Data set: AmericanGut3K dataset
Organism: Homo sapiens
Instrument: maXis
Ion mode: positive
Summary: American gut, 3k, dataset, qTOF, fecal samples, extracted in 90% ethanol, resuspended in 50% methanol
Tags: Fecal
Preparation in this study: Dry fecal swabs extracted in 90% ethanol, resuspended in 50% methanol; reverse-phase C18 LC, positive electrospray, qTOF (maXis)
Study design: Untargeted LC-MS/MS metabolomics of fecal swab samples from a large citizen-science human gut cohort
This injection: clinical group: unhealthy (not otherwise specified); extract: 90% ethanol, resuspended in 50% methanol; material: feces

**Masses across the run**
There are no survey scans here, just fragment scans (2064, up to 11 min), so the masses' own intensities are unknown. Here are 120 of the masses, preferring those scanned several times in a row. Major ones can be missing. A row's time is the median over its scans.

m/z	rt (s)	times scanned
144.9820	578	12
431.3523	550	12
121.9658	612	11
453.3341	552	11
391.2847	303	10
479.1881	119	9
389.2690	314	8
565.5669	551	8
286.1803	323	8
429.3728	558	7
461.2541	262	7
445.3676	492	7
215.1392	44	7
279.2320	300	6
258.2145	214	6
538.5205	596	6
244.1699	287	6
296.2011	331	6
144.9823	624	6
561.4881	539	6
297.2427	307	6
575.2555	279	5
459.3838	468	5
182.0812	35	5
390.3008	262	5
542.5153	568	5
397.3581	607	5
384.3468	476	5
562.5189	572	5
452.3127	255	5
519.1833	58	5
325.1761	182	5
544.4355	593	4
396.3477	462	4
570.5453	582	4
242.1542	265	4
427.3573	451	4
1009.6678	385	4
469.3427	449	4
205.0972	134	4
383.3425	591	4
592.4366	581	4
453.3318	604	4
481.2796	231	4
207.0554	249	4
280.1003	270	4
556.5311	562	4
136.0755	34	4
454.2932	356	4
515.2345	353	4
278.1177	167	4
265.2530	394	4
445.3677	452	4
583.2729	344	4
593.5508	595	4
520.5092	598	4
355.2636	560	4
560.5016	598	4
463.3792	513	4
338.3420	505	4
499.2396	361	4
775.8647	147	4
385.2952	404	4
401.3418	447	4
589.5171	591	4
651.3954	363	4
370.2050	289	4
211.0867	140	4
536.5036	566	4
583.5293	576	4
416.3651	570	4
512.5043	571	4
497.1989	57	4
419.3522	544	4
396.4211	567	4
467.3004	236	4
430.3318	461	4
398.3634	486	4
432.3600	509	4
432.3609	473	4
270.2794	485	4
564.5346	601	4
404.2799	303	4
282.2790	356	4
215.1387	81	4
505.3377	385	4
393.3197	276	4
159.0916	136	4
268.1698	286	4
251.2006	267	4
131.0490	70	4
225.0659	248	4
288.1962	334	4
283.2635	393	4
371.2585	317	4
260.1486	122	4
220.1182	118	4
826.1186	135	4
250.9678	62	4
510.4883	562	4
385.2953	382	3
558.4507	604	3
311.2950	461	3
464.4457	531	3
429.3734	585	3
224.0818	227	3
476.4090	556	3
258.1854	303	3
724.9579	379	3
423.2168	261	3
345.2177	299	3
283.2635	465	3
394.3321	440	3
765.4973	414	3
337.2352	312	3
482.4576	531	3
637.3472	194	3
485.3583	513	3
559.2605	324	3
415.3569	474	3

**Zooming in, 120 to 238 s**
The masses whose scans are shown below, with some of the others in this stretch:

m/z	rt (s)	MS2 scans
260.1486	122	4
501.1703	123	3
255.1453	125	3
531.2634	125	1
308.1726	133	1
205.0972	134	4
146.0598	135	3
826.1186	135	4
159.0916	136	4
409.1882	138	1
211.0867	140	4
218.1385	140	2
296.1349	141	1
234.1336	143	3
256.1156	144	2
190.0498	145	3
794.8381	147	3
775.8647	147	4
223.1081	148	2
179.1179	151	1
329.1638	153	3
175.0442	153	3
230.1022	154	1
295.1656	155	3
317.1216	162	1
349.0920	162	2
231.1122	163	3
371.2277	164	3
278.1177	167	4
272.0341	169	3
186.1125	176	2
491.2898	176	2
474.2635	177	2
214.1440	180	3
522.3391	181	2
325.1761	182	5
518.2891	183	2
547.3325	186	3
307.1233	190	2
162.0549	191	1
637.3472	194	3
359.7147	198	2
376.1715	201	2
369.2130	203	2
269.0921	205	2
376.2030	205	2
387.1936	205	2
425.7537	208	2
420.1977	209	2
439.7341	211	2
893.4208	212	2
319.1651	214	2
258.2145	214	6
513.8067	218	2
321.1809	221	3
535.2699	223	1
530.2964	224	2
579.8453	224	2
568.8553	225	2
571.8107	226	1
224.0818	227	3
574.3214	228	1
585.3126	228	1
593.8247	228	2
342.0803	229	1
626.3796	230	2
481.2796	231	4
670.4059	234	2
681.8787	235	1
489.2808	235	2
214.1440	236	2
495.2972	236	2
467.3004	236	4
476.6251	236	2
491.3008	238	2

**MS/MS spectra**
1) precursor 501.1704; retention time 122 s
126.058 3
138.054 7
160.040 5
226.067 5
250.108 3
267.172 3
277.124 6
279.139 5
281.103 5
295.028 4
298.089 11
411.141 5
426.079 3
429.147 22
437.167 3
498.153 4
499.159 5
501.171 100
Tentative composition C19H30N2NaO12+. Another ion of the same compound would help confirm this. (p = 0.88).
Fragment ions: 138.054 = C7H8NO2+ | 160.040 = C9H6NO2+ | 250.108 = C13H16NO4+ | 267.172 = C17H24NaO+ | 298.089 = C11H17NNaO7+ | 429.147 = C16H26N2NaO10+ (C3H4O2 lost) | 501.171 = precursor

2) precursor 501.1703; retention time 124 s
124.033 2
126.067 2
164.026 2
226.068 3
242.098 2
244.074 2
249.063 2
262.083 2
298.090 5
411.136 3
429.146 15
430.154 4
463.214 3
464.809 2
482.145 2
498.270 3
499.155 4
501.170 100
Tentative composition C19H30N2NaO12+. Another ion of the same compound would help confirm this. (p = 0.73).
Fragment ions: 226.068 = C8H13NNaO5+ | 298.090 = C11H17NNaO7+ | 411.136 = C16H24N2NaO9+ (C3H6O3 lost) | 429.146 = C16H26N2NaO10+ (C3H4O2 lost) | 430.154 = C16H27N2NaO10+• | 501.170 = precursor

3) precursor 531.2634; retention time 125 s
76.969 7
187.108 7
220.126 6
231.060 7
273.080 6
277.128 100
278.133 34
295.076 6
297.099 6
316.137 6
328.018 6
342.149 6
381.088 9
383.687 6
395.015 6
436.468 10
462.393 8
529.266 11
Tentative composition C22H36N8NaO6+. Another ion of the same compound would help confirm this. (p = 0.81).
Fragment ions: 187.108 = C8H15N2O3+ | 273.080 = C7H14N4NaO6+ | 295.076 = C8H12N6NaO5+ | 342.149 = C10H21N7NaO5+ (C12H15NO lost)

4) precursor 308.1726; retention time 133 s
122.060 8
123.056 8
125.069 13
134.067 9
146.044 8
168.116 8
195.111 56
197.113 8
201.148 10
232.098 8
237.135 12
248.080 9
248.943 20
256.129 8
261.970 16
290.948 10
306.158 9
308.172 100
Low-mass fragments fit 123.056 C6H7N2O+, 122.060 C7H8NO+.

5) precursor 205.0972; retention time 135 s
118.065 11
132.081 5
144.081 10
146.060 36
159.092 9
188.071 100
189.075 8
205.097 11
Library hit: Tryptophan; C11H12N2O2; [M+H]+; NC(Cc1c[nH]c2ccccc12)C(=O)O. Could also be O=C(O)CNCc1c[nH]c2ccccc12.
Fragment ions: 118.065 = C8H8N+ (C3H5NO2 lost) | 132.081 = C9H10N+ (C2H3NO2 lost) | 144.081 = C10H10N+ (CH3NO2 lost) | 146.060 = C9H8NO+ (C2H5NO lost) | 159.092 = C10H11N2+ (CH2O2 lost) | 188.071 = C11H10NO2+ (NH3 lost) | 205.097 = precursor

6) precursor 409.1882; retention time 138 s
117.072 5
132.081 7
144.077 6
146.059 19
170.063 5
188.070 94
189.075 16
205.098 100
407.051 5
Comes out with scan 5, and together they fit one molecule, C11H12N2O2, as [M+H]+ there and [2M+H]+ here. So this ion is probably C22H25N4O4+.
Fragment ions: 132.081 = C9H10N+ | 144.077 = C5H10N3O2+ | 146.059 = C9H8NO+ | 188.070 = C11H10NO2+ | 205.098 = C11H13N2O2+

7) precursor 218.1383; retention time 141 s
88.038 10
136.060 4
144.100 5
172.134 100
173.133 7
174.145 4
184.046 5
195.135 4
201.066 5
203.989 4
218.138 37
Ion formula C10H20NO4+; adduct and structure open. (p = 0.98). Likely class: Carboxylic acids and derivatives.
Fragment ions: 88.038 = C3H6NO2+ (C7H14O2 lost) | 136.060 = C4H10NO4+ (C6H10 lost) | 172.134 = C9H18NO2+ (CH2O2 lost) | 218.138 = precursor

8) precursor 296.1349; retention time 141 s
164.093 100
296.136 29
Likely formula C12H17N5O4 ([M+H]+, ion C12H18N5O4+). (p = 0.95). Likely class: Purine nucleosides.
Fragment ions: 164.093 = C7H10N5+ (C5H8O4 lost) | 296.136 = precursor
Possible structures for C12H17N5O4 [M+H]+ (probability): N6,N6-Dimethyladenosine, CN(C)c1ncnc2c1ncn2C1OC(CO)C(O)C1O (0.22) | n6-ethyladenosine, CCNc1ncnc2c1ncn2C1OC(CO)C(O)C1O (0.04) | 2-[6-(dimethylamino)purin-9-yl]oxane-3,4,5-triol, CN(C)c1ncnc2c1ncn2C1OCC(O)C(O)C1O (0.03) | other (0.71)

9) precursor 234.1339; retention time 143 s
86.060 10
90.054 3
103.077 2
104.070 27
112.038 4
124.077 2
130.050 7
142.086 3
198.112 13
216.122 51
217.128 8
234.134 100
Tentatively Hopantenic acid, CC(C)(CO)C(O)C(=O)NCCCC(=O)O or a related isomer (C10H19NO5, [M+H]+). (p = 0.63).
Fragment ions: 86.060 = C4H8NO+ (C6H12O4 lost) | 104.070 = C4H10NO2+ (C6H10O3 lost) | 130.050 = C5H8NO3+ (C5H12O2 lost) | 142.086 = C7H12NO2+ (C3H8O3 lost) | 198.112 = C10H16NO3+ (2 H2O lost) | 216.122 = C10H18NO4+ (H2O lost) | 234.134 = precursor
Possible structures for C10H19NO5 [M+H]+ (probability): Hopantenic acid, CC(C)(CO)C(O)C(=O)NCCCC(=O)O (0.34) | CC(CNC(=O)C(O)C(C)(C)CO)C(=O)O (0.29) | CC(CC(=O)O)NC(=O)C(O)C(C)(C)CO (0.03) | other (0.34)

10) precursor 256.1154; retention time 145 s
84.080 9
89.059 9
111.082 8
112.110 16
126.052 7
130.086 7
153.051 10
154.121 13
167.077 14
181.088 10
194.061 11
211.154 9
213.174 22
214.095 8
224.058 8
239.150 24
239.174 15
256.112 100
Elutes with scan 9, and the two masses fit one molecule, C10H19NO5, as [M+H]+ there and [M+Na]+ here. Without that clue: Low-mass fragments fit 89.059 C4H9O2+, 84.080 C5H10N+. Possible markers: 89.059 (polyethylene glycol unit), 84.080 (lysine or pipecolate immonium).

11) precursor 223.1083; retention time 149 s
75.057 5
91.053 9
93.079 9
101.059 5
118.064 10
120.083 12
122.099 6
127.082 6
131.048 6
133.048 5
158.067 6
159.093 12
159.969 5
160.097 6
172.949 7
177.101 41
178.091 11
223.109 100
Tentative composition C11H15N2O3+. A better scan would help confirm this.

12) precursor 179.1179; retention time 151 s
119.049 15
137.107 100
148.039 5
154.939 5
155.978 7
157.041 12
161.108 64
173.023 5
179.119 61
Ion formula C10H15N2O+; adduct and structure open. (p = 1.00). Likely class: Benzene and substituted derivatives.
Fragment ions: 119.049 = C8H7O+ (C2H8N2 lost) | 137.107 = C8H13N2+ (C2H2O lost) | 161.108 = C10H13N2+ (H2O lost) | 179.119 = precursor

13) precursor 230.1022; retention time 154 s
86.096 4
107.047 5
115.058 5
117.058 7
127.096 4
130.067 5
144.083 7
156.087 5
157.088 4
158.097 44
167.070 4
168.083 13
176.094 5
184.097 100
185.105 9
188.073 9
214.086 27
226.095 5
Tentative composition C10H16NO5+. (p = 0.55).
Fragment ions: 86.096 = C5H12N+ (C5H4O5 lost) | 167.070 = C9H11O3+ (CH5NO2 lost) | 184.097 = C9H14NO3+ (CH2O2 lost)

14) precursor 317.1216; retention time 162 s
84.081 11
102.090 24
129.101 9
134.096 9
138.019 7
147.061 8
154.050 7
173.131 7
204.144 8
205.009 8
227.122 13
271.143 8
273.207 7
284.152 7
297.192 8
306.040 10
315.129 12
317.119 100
Low-mass fragments fit 154.050 C7H8NO3+, 84.081 C5H10N+. Possible markers: 84.081 (lysine or pipecolate immonium).

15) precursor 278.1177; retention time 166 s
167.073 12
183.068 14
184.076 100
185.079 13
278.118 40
Best formula C18H15NO2 as [M+H]+; not identified further.
Fragment ions: 167.073 = C12H9N+• | 183.068 = C12H9NO+• | 184.076 = C12H10NO+ (C6H6O lost) | 278.118 = precursor

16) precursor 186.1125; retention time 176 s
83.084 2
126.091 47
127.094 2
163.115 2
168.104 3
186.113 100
Likely formula C9H15NO3 ([M+H]+, ion C9H16NO3+). (p = 0.94).
Fragment ions: 126.091 = C7H12NO+ (C2H4O2 lost) | 186.113 = precursor

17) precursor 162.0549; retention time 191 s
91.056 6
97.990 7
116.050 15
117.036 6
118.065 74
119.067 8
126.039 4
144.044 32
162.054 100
Tentative composition C9H8NO2+. The call may need more than this one scan. (p = 0.59).
Fragment ions: 116.050 = C8H6N+ (CH2O2 lost) | 118.065 = C8H8N+ (CO2 lost) | 144.044 = C9H6NO+ (H2O lost) | 162.054 = precursor
Possible structures for C9H7NO2 [M+H]+ (probability): Indole-3-carboxylic acid, O=C(O)c1c[nH]c2ccccc12 (0.20) | 3aH-indole-6-carboxylic acid, O=C(O)C1=CC2=NC=CC2C=C1 (0.04) | 3aH-indole-5-carboxylic acid, O=C(O)C1=CC2C=CN=C2C=C1 (0.03) | other (0.73)

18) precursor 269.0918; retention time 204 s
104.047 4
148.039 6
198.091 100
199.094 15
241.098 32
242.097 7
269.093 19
5-(4-Hydroxyphenyl)-5-phenylhydantoin, O=C1NC(=O)C(c2ccccc2)(c2ccc(O)cc2)N1 or a close isomer (C15H12N2O3, [M+H]+). (p = 0.97). Likely class: Azolidines.
Fragment ions: 148.039 = C8H6NO2+ (C7H7NO lost) | 198.091 = C13H12NO+ (C2HNO2 lost) | 241.098 = C14H13N2O2+ (CO lost) | 269.093 = precursor
Possible structures for C15H12N2O3 [M+H]+ (probability): 5-(4-Hydroxyphenyl)-5-phenylhydantoin, O=C1NC(=O)C(c2ccccc2)(c2ccc(O)cc2)N1 (0.43) | 3'-HPPH, O=C1NC(=O)C(c2ccccc2)(c2cccc(O)c2)N1 (0.07) | other (0.50)

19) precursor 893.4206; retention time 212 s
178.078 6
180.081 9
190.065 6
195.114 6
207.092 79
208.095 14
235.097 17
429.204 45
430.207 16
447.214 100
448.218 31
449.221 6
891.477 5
Tentative composition C48H53N12O6+. Another ion of the same compound would help confirm this. (p = 0.90).
Fragment ions: 180.081 = C13H10N+ | 190.065 = C14H8N+ | 195.114 = C10H15N2O2+ | 207.092 = C14H11N2+ | 235.097 = C14H11N4+ | 429.204 = C24H25N6O2+ | 447.214 = C24H27N6O3+

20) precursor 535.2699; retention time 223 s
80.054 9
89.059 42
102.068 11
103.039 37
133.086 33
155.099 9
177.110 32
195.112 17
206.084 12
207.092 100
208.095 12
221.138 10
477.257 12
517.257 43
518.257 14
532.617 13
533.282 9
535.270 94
Low-mass fragments fit 133.086 C6H13O3+, 103.039 C4H7O3+. Possible markers: 133.086 (polyethylene glycol unit).

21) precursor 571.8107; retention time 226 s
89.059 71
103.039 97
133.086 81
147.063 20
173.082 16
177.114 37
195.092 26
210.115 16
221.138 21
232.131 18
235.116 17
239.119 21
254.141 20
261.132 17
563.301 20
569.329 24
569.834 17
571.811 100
Low-mass fragments fit 103.039 C4H7O3+, 89.059 C4H9O2+. Possible markers: 89.059 (polyethylene glycol unit).

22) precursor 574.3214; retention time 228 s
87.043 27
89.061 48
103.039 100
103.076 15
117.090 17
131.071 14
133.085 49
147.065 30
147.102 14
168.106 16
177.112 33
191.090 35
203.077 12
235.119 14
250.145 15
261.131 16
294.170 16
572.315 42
Tentative composition C28H48NO11+. The call may need more than this one scan. (p = 0.72).
Fragment ions: 87.043 = C4H7O2+ | 103.039 = C4H7O3+ | 103.076 = C5H11O2+ | 117.090 = C6H13O2+ | 131.071 = C6H11O3+ | 133.085 = C6H13O3+ | 147.065 = C6H11O4+ | 177.112 = C8H17O4+ | 191.090 = C8H15O5+ | 294.170 = C16H24NO4+

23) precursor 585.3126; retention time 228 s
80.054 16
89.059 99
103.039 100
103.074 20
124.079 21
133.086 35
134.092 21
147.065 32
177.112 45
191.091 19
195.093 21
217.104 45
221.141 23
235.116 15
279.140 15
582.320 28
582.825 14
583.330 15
Low-mass fragments fit 147.065 C6H11O4+, 133.086 C6H13O3+, 103.039 C4H7O3+, 89.059 C4H9O2+. Possible markers: 133.086 (polyethylene glycol unit), 89.059 (polyethylene glycol unit).

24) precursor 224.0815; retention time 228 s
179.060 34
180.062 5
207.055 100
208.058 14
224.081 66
Likely phenazine-1-carboxamide, NC(=O)c1cccc2nc3ccccc3nc12 (C13H9N3O, [M+H]+). (p = 0.90).
Fragment ions: 179.060 = C12H7N2+ (CH3NO lost) | 207.055 = C13H7N2O+ (NH3 lost) | 224.081 = precursor
Possible structures for C13H9N3O [M+H]+ (probability): phenazine-1-carboxamide, NC(=O)c1cccc2nc3ccccc3nc12 (0.90) | other (0.10)

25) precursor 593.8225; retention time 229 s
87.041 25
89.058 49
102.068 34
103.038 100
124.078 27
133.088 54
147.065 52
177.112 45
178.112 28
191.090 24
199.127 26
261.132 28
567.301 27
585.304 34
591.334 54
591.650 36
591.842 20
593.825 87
Low-mass fragments fit 147.065 C6H11O4+.

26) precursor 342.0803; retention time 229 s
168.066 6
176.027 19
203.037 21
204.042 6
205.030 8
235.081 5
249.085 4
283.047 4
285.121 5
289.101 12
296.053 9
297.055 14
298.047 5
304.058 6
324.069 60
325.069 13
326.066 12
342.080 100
[M+H]+ of C18H13ClFN3O; best candidate, uncertain: alpha-Hydroxymidazolam, OCc1ncc2n1-c1ccc(Cl)cc1C(c1ccccc1F)=NC2. A better scan would help confirm this. (p = 0.63).
Fragment ions: 203.037 = C11H8ClN2+ (C7H6FNO lost) | 289.101 = C18H12FN3+• | 324.069 = C18H12ClFN3+ (H2O lost) | 342.080 = precursor
Possible structures for C18H13ClFN3O [M+H]+ (probability): alpha-Hydroxymidazolam, OCc1ncc2n1-c1ccc(Cl)cc1C(c1ccccc1F)=NC2 (0.63) | 4-hydroxymidazolam, Cc1ncc2n1-c1ccc(Cl)cc1C(c1ccccc1F)=NC2O (0.08) | other (0.29)

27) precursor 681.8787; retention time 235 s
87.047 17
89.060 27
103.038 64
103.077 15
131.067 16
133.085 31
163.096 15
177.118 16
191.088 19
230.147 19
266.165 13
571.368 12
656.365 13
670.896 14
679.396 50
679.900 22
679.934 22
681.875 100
Low-mass fragments fit 163.096 C7H15O4+, 89.060 C4H9O2+. Possible markers: 89.060 (polyethylene glycol unit).

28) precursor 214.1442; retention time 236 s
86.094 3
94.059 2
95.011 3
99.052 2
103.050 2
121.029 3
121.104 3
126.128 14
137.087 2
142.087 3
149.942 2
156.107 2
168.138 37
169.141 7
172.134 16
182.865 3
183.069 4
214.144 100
Likely formula C11H19NO3 ([M+H]+, ion C11H20NO3+). (p = 0.77). Likely class: Carboxylic acids and derivatives.
Fragment ions: 126.128 = C8H16N+ (C3H4O3 lost) | 142.087 = C7H12NO2+ (C4H8O lost) | 168.138 = C10H18NO+ (CH2O2 lost) | 172.134 = C9H18NO2+ (C2H2O lost) | 214.144 = precursor

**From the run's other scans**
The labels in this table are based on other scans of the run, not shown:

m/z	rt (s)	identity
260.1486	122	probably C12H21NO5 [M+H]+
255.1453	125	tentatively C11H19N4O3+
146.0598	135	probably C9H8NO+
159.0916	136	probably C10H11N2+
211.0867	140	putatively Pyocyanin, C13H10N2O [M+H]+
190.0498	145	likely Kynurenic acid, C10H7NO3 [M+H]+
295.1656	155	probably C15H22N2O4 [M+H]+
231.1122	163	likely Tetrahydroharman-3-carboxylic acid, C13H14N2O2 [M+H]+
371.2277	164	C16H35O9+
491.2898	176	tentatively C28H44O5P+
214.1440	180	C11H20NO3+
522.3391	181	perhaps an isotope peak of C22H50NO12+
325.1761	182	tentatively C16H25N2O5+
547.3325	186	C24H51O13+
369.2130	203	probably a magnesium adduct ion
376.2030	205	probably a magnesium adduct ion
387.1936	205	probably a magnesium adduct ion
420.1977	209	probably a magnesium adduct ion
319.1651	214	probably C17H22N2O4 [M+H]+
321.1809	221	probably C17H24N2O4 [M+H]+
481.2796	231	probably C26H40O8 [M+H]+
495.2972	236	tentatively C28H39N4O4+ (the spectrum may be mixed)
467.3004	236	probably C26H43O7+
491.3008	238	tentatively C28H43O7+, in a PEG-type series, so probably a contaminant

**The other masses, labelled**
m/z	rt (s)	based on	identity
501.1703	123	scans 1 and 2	tentatively C19H30N2NaO12+
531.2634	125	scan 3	tentatively C22H36N8NaO6+
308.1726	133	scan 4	no label
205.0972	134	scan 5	putatively Tryptophan or an isomer, C11H12N2O2 [M+H]+
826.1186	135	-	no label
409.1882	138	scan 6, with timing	probably [2M+H]+ of the molecule that gives 205.0972 (putatively Tryptophan or an isomer)
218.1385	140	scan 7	C10H20NO4+
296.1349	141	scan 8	probably C12H17N5O4 [M+H]+
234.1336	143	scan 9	tentatively Hopantenic acid or an isomer, C10H19NO5 [M+H]+
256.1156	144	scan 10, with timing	probably [M+Na]+ of the molecule that gives 234.1336 (tentatively Hopantenic acid or an isomer)
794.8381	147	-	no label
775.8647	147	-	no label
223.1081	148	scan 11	tentatively C11H15N2O3+
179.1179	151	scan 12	C10H15N2O+
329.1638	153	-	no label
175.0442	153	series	likely a PEG-type polymer or detergent, one of a series with steps of C2H4O
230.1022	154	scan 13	tentatively C10H16NO5+
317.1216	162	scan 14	no label
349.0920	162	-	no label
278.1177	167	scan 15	probably C18H15NO2 [M+H]+
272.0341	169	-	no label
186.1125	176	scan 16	probably C9H15NO3 [M+H]+
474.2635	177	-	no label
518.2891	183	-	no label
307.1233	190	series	likely a PEG-type polymer or detergent, one of a series with steps of C2H4O
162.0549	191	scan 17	tentatively C9H8NO2+
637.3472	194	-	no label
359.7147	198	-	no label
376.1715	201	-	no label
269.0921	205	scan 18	5-(4-Hydroxyphenyl)-5-phenylhydantoin or an isomer, C15H12N2O3 [M+H]+
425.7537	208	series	likely a PEG-type polymer or detergent, one of a series with steps of C2H4O
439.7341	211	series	likely a PEG-type polymer or detergent, one of a series with steps of C2H4O
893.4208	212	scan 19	tentatively C48H53N12O6+
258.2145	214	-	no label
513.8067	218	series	likely a PEG-type polymer or detergent, one of a series with steps of C2H4O
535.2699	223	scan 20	no label
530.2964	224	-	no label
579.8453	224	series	likely a PEG-type polymer or detergent, one of a series with steps of C2H4O
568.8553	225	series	likely a PEG-type polymer or detergent, one of a series with steps of C2H4O
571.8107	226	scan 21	no label
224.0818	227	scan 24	likely phenazine-1-carboxamide, C13H9N3O [M+H]+
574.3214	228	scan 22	tentatively C28H48NO11+
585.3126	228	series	likely a PEG-type polymer or detergent, one of a series with steps of C2H4O
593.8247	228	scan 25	no label
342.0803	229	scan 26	tentatively alpha-Hydroxymidazolam, C18H13ClFN3O [M+H]+
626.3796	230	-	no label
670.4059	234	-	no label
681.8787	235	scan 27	no label
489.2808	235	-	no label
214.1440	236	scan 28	probably C11H19NO3 [M+H]+
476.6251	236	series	likely a PEG-type polymer or detergent, one of a series with steps of C2H4O

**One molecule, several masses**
- At 134 s, 2 masses probably come from one molecule, putatively Tryptophan or an isomer (C11H12N2O2): 205.0972 [M+H]+ and 409.1882 [2M+H]+.
- At 143 s, 2 masses probably come from one molecule, tentatively Hopantenic acid or an isomer (C10H19NO5): 234.1336 [M+H]+ and 256.1156 [M+Na]+.